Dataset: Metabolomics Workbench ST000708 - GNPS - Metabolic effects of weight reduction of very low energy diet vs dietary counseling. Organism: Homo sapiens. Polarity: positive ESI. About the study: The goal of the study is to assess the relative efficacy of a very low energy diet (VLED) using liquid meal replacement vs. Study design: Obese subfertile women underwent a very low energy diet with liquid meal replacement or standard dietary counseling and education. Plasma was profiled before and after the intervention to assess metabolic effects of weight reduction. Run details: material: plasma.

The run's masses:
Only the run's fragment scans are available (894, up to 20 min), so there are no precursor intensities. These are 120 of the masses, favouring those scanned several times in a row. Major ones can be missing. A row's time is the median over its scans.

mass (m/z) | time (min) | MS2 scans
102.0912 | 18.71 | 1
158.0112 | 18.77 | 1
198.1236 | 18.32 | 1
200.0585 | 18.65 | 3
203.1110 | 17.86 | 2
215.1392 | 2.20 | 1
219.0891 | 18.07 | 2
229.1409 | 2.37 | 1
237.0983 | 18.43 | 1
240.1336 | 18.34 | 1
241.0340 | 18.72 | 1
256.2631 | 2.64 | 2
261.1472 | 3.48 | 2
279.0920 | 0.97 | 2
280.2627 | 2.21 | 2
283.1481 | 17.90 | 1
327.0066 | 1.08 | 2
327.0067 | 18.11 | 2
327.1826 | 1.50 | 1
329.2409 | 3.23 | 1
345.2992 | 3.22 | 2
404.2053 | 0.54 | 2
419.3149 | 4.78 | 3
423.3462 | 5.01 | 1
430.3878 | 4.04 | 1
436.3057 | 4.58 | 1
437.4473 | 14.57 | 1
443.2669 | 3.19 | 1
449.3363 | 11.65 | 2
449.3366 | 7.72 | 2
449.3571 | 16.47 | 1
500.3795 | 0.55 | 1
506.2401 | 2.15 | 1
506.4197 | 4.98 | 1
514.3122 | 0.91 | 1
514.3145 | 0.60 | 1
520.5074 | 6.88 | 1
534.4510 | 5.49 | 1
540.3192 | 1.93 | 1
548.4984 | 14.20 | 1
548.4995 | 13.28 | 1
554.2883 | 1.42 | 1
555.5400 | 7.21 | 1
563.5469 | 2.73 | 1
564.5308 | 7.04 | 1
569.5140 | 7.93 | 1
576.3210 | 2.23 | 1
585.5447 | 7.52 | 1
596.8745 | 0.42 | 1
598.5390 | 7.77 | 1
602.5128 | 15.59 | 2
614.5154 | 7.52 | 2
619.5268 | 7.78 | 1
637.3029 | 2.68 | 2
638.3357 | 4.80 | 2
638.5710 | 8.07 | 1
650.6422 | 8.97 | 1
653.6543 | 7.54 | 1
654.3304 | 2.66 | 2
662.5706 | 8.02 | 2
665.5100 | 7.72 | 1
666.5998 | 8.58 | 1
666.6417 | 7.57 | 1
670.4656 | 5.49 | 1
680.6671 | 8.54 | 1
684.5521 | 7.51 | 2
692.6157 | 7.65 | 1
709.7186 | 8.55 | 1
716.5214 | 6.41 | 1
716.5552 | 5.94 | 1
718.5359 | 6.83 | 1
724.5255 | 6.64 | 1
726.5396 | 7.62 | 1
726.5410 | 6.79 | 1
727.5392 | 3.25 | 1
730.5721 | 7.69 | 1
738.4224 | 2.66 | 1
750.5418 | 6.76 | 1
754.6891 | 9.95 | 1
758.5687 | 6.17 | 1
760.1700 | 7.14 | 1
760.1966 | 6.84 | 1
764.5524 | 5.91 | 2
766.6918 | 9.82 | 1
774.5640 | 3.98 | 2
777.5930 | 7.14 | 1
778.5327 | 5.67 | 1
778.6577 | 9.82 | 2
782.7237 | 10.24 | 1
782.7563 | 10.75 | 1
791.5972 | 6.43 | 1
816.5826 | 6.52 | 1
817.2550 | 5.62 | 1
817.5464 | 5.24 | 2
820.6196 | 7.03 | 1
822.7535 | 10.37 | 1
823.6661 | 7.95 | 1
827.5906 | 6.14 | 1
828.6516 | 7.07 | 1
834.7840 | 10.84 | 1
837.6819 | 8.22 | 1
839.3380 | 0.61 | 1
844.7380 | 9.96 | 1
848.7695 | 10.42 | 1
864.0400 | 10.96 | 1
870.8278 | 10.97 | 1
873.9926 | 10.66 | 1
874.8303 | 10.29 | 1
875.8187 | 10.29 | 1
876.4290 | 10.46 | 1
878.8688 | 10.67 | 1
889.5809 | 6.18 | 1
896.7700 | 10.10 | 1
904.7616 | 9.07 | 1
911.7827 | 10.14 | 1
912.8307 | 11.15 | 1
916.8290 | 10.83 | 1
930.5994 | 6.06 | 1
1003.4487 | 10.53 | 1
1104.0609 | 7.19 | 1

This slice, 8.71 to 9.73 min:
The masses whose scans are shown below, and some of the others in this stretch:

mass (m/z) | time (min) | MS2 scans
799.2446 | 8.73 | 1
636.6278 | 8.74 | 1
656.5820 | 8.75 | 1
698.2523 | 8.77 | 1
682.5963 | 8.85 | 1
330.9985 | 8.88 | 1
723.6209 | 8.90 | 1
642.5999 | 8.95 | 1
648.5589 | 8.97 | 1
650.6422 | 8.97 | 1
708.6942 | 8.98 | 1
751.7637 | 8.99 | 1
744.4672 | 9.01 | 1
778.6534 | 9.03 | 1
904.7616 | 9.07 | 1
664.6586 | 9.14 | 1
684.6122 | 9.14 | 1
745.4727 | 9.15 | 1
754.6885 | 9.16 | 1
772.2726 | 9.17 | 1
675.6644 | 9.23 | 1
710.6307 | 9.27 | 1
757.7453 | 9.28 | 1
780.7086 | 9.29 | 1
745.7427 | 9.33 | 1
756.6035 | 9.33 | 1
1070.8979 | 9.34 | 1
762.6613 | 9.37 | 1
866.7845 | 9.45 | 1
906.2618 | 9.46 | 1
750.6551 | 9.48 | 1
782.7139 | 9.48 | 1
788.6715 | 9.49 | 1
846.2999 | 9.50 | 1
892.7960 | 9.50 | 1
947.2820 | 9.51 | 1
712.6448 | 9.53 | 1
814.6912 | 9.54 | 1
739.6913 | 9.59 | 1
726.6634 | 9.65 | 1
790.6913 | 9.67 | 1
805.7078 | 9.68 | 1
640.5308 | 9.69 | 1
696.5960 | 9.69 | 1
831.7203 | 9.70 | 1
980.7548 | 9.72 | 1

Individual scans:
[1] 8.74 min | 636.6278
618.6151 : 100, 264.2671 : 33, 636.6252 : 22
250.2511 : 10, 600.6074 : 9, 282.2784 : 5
Fragments are those of a ceramide. Mass fits Cer 41:1;O2, C41H81NO3, as [M+H]+.
Peak assignments: 250.2511 = C17H32N+; 264.2671 = C18H34N+; 282.2784 = C18H36NO+; 600.6074 = C41H78NO+; 618.6151 = C41H80NO2+; 636.6252 = C41H82NO3+ precursor

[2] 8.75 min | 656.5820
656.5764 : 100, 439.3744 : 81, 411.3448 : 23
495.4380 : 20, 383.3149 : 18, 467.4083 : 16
Lipid: TG 36:0 (C39H74O6, [M+NH4]+).
Peak assignments: 383.3149 = C23H43O4+; 411.3448 = C25H47O4+; 439.3744 = C27H51O4+; 467.4083 = C29H55O4+; 495.4380 = C31H59O4+; 656.5764 = C39H78NO6+ precursor

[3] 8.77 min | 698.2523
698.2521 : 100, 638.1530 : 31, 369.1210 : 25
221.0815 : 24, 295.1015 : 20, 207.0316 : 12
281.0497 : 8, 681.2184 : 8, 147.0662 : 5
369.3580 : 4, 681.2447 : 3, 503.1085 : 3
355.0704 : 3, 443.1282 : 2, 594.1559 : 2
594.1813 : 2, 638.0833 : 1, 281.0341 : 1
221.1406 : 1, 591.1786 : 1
Likely siloxane background ion. A better scan would help confirm this.

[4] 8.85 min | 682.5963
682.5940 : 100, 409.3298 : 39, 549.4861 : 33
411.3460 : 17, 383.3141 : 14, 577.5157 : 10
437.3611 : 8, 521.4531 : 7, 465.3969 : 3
Level 3: TG 38:1 | C41H76O6 | [M+NH4]+.
Peak assignments: 383.3141 = C23H43O4+; 409.3298 = C25H45O4+; 411.3460 = C25H47O4+; 437.3611 = C27H49O4+; 521.4531 = C33H61O4+; 549.4861 = C35H65O4+; 577.5157 = C37H69O4+; 682.5940 = C41H80NO6+ precursor

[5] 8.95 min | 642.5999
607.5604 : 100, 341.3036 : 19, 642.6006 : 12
Best ion formula, uncertain: C39H80NO5+.
Peak assignments: 341.3036 = C21H41O3+; 607.5604 = C39H75O4+; 642.6006 = C39H80NO5+ precursor

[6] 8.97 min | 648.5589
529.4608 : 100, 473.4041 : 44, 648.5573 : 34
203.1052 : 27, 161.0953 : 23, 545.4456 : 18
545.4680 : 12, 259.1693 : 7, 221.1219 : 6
Best ion formula, uncertain: C40H74NO5+.
Peak assignments: 161.0953 = C11H13O+; 203.1052 = C13H15O2+; 259.1693 = C17H23O2+; 529.4608 = C35H61O3+; 545.4456 = C34H59NO4+•; 545.4680 = C39H61O+; 648.5573 = C40H74NO5+ precursor

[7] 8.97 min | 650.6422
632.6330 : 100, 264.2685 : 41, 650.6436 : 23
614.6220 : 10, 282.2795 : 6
ceramide; Cer 18:1;O2/24:0; C42H83NO3; [M+H]+.
Peak assignments: 264.2685 = C18H34N+; 282.2795 = C18H36NO+; 614.6220 = C42H80NO+; 632.6330 = C42H82NO2+; 650.6436 = C42H84NO3+ precursor

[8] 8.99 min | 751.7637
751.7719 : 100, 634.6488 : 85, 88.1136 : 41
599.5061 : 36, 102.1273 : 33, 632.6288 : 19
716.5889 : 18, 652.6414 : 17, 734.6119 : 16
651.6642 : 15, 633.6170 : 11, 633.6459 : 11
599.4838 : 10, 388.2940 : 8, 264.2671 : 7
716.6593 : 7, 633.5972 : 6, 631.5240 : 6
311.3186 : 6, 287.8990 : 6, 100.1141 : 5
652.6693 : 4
A weak lead: Cer 48:1;O2, C48H95NO3, [M+NH4]+.

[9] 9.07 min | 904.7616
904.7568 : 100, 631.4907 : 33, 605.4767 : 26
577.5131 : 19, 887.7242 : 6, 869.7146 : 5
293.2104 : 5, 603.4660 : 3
[M+NH4]+ of C55H98O8. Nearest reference: TG 52:4;O2; the fit is partial. Compound class: triacylglycerol.
Peak assignments: 293.2104 = C18H29O3+; 577.5131 = C37H69O4+; 605.4767 = C37H65O6+; 631.4907 = C39H67O6+; 904.7568 = C55H102NO8+ precursor

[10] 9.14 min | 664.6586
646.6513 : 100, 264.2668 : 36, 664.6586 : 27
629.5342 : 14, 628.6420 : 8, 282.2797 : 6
Lipid: Cer 18:1;O2/25:0 (C43H85NO3, [M+H]+).
Peak assignments: 264.2668 = C18H34N+; 282.2797 = C18H36NO+; 628.6420 = C43H82NO+; 646.6513 = C43H84NO2+; 664.6586 = C43H86NO3+ precursor

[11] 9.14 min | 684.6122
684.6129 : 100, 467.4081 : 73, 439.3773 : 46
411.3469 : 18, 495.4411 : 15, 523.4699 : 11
triacylglycerol; TG 38:0; C41H78O6; [M+NH4]+.
Peak assignments: 411.3469 = C25H47O4+; 439.3773 = C27H51O4+; 467.4081 = C29H55O4+; 495.4411 = C31H59O4+; 523.4699 = C33H63O4+; 684.6129 = C41H82NO6+ precursor

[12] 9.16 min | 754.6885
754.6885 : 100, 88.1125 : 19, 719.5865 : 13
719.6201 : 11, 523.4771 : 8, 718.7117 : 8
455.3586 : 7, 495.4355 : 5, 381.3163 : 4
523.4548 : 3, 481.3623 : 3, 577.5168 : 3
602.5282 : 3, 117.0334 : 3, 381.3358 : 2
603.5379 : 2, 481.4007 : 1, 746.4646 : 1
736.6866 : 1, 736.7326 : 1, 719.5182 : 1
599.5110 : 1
Best ion formula, uncertain: C46H92NO6+. A better scan would help confirm this.

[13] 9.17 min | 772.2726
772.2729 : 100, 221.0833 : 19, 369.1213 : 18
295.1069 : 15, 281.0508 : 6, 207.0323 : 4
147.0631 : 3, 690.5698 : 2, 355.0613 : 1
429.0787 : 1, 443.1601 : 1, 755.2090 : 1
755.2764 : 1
Likely siloxane background ion.

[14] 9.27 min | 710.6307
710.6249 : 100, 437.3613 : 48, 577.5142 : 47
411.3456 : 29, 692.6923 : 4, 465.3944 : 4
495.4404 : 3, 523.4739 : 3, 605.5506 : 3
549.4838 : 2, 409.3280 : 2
triacylglycerol; TG 40:1; C43H80O6; [M+NH4]+.
Peak assignments: 409.3280 = C25H45O4+; 411.3456 = C25H47O4+; 437.3613 = C27H49O4+; 465.3944 = C29H53O4+; 495.4404 = C31H59O4+; 523.4739 = C33H63O4+; 549.4838 = C35H65O4+; 577.5142 = C37H69O4+; 605.5506 = C39H73O4+; 710.6249 = C43H84NO6+ precursor

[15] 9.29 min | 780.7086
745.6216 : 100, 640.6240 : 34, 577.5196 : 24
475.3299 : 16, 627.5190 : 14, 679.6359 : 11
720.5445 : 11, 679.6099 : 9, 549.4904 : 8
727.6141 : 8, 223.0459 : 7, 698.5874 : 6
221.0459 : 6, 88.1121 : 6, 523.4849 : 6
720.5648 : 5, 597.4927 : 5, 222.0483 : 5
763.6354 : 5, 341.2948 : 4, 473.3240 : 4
Best ion formula, uncertain: C48H94NO6+.

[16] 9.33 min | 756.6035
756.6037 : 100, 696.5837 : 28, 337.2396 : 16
Precursor loses C2H4O2 to 696.5837. Formula candidates: C47H83NO4P+ 0.11.

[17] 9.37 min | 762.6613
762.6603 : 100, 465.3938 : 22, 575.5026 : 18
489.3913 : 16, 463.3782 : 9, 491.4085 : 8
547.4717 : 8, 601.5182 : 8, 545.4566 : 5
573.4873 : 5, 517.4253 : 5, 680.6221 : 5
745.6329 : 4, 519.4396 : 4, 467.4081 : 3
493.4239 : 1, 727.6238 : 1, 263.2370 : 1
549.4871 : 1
Level 3: TG 44:3 | C47H84O6 | [M+NH4]+.
Peak assignments: 263.2370 = C18H31O+; 463.3782 = C29H51O4+; 465.3938 = C29H53O4+; 467.4081 = C29H55O4+; 489.3913 = C31H53O4+; 491.4085 = C31H55O4+; 493.4239 = C31H57O4+; 517.4253 = C33H57O4+; 519.4396 = C33H59O4+; 545.4566 = C35H61O4+; 547.4717 = C35H63O4+; 549.4871 = C35H65O4+; 573.4873 = C37H65O4+; 575.5026 = C37H67O4+; 601.5182 = C39H69O4+; 727.6238 = C47H83O5+; 745.6329 = C47H85O6+; 762.6603 = C47H88NO6+ precursor

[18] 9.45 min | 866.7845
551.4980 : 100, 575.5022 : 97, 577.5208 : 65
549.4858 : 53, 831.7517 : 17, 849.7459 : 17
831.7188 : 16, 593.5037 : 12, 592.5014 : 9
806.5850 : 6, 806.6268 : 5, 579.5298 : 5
C53H104NO7+; most likely C53H100O7 as [M+NH4]+. No structure assigned. Class: Glycerolipids.
Peak assignments: 549.4858 = C35H65O4+; 551.4980 = C35H67O4+; 577.5208 = C37H69O4+; 579.5298 = C37H71O4+; 593.5037 = C36H67NO5+•; 849.7459 = C53H101O7+

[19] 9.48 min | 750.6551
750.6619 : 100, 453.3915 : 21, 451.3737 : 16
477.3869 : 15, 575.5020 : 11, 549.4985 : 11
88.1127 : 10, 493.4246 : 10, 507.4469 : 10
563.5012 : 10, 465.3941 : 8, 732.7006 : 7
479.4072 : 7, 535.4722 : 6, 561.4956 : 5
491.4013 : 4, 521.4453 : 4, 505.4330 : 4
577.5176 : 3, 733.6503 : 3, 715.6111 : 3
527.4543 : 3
Composition C46H88NO6+; not identified further. Class: Glycerolipids.
Peak assignments: 451.3737 = C28H51O4+; 453.3915 = C28H53O4+; 465.3941 = C29H53O4+; 479.4072 = C30H55O4+; 493.4246 = C31H57O4+; 521.4453 = C32H59NO4+•; 535.4722 = C34H63O4+; 563.5012 = C36H67O4+; 575.5020 = C37H67O4+; 577.5176 = C37H69O4+; 750.6619 = C46H88NO6+ precursor

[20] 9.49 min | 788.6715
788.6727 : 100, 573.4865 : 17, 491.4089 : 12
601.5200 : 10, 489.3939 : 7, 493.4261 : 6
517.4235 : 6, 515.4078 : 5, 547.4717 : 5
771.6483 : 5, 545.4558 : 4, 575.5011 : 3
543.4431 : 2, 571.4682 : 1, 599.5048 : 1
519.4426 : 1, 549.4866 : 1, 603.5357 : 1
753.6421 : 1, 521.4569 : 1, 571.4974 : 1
Lipid: TG 46:4 (C49H86O6, [M+NH4]+).
Peak assignments: 489.3939 = C31H53O4+; 491.4089 = C31H55O4+; 493.4261 = C31H57O4+; 515.4078 = C33H55O4+; 517.4235 = C33H57O4+; 519.4426 = C33H59O4+; 521.4569 = C33H61O4+; 543.4431 = C35H59O4+; 545.4558 = C35H61O4+; 547.4717 = C35H63O4+; 549.4866 = C35H65O4+; 571.4682 = C37H63O4+; 573.4865 = C37H65O4+; 575.5011 = C37H67O4+; 599.5048 = C39H67O4+; 601.5200 = C39H69O4+; 603.5357 = C39H71O4+; 753.6421 = C49H85O5+; 771.6483 = C49H87O6+; 788.6727 = C49H90NO6+ precursor

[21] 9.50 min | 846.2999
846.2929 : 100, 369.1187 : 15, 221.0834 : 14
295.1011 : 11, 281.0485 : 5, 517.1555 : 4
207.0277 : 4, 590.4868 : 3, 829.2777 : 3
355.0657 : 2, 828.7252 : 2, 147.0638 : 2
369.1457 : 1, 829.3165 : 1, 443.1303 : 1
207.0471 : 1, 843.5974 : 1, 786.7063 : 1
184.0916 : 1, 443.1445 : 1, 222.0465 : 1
Likely siloxane background ion.

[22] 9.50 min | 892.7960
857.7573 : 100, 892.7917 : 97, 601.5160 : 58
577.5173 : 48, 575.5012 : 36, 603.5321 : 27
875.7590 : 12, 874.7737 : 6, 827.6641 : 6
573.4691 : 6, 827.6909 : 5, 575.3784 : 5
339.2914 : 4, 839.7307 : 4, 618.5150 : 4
C55H106NO7+; most likely C55H102O7 as [M+NH4]+. No structure assigned. Class: Glycerolipids.
Peak assignments: 573.4691 = C33H65O7+; 575.5012 = C37H67O4+; 577.5173 = C37H69O4+; 603.5321 = C39H71O4+; 857.7573 = C55H101O6+; 892.7917 = C55H106NO7+ precursor

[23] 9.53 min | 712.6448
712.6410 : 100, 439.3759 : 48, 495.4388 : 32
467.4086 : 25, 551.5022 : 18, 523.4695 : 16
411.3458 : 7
triacylglycerol; TG 40:0; C43H82O6; [M+NH4]+.
Peak assignments: 411.3458 = C25H47O4+; 439.3759 = C27H51O4+; 467.4086 = C29H55O4+; 495.4388 = C31H59O4+; 523.4695 = C33H63O4+; 551.5022 = C35H67O4+; 712.6410 = C43H86NO6+ precursor

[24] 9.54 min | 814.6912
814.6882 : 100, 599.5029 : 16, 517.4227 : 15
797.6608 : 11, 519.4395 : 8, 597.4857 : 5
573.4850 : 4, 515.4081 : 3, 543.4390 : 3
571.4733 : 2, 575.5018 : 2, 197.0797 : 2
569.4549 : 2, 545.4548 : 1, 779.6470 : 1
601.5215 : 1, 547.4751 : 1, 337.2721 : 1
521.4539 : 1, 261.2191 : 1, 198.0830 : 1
triacylglycerol; TG 48:5; C51H88O6; [M+NH4]+.
Peak assignments: 197.0797 = C10H13O4+; 261.2191 = C18H29O+; 337.2721 = C21H37O3+; 515.4081 = C33H55O4+; 517.4227 = C33H57O4+; 519.4395 = C33H59O4+; 521.4539 = C33H61O4+; 543.4390 = C35H59O4+; 545.4548 = C35H61O4+; 569.4549 = C37H61O4+; 571.4733 = C37H63O4+; 573.4850 = C37H65O4+; 575.5018 = C37H67O4+; 597.4857 = C39H65O4+; 599.5029 = C39H67O4+; 601.5215 = C39H69O4+; 779.6470 = C51H87O5+; 797.6608 = C51H89O6+; 814.6882 = C51H92NO6+ precursor

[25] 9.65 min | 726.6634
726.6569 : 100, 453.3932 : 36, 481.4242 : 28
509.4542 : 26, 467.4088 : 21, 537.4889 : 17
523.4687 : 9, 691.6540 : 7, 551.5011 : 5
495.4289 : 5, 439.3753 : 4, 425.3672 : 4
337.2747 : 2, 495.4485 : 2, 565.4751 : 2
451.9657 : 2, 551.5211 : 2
Level 3: TG 41:0 | C44H84O6 | [M+NH4]+.
Peak assignments: 337.2747 = C21H37O3+; 439.3753 = C27H51O4+; 453.3932 = C28H53O4+; 467.4088 = C29H55O4+; 481.4242 = C30H57O4+; 509.4542 = C32H61O4+; 523.4687 = C33H63O4+; 537.4889 = C34H65O4+; 551.5011 = C35H67O4+; 726.6569 = C44H88NO6+ precursor

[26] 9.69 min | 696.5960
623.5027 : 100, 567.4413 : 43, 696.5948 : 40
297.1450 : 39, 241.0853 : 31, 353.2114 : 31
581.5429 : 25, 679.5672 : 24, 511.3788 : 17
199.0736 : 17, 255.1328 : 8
Best ion formula, uncertain: C45H78NO4+.
Peak assignments: 199.0736 = C13H11O2+; 241.0853 = C15H13O3+; 353.2114 = C23H29O3+; 511.3788 = C33H51O4+; 567.4413 = C37H59O4+; 623.5027 = C41H67O4+; 679.5672 = C45H75O4+; 696.5948 = C45H78NO4+ precursor

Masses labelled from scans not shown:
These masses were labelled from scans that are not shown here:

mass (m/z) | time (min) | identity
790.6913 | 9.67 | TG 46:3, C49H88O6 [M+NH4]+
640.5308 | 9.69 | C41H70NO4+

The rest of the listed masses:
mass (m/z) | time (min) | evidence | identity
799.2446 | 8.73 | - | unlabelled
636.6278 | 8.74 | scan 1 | Cer 41:1;O2, C41H81NO3 [M+H]+
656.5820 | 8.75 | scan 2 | TG 36:0, C39H74O6 [M+NH4]+
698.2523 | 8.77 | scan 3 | probably a siloxane background ion
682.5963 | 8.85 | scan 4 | TG 38:1, C41H76O6 [M+NH4]+
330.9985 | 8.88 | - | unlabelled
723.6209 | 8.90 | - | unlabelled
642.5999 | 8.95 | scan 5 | tentatively C39H80NO5+
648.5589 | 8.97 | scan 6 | tentatively C40H74NO5+
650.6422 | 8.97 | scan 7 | Cer 18:1;O2/24:0, C42H83NO3 [M+H]+
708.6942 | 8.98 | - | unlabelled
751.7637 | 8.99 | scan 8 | tentatively Cer 48:1;O2, C48H95NO3 [M+NH4]+
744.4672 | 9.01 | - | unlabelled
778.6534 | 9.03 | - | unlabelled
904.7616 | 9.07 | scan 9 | tentatively TG 52:4;O2 or an isomer, C55H98O8 [M+NH4]+
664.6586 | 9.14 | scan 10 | Cer 18:1;O2/25:0, C43H85NO3 [M+H]+
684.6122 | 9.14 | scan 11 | TG 38:0, C41H78O6 [M+NH4]+
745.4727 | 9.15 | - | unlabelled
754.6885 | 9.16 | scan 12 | tentatively C46H92NO6+
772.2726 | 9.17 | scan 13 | probably a siloxane background ion
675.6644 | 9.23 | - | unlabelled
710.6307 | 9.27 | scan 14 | TG 40:1, C43H80O6 [M+NH4]+
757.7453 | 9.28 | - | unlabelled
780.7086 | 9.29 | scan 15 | tentatively C48H94NO6+
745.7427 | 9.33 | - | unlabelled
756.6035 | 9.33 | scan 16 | unlabelled
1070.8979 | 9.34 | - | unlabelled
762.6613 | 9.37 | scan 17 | TG 44:3, C47H84O6 [M+NH4]+
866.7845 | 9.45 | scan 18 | probably C53H100O7 [M+NH4]+
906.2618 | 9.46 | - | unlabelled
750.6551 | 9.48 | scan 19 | C46H88NO6+
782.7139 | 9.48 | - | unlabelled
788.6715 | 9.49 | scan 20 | TG 46:4, C49H86O6 [M+NH4]+
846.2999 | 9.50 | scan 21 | probably a siloxane background ion
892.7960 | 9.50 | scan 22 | probably C55H102O7 [M+NH4]+
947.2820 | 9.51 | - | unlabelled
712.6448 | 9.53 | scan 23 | TG 40:0, C43H82O6 [M+NH4]+
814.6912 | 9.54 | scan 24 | TG 48:5, C51H88O6 [M+NH4]+
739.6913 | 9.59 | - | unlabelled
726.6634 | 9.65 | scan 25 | TG 41:0, C44H84O6 [M+NH4]+
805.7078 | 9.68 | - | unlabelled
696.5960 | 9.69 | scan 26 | tentatively C45H78NO4+
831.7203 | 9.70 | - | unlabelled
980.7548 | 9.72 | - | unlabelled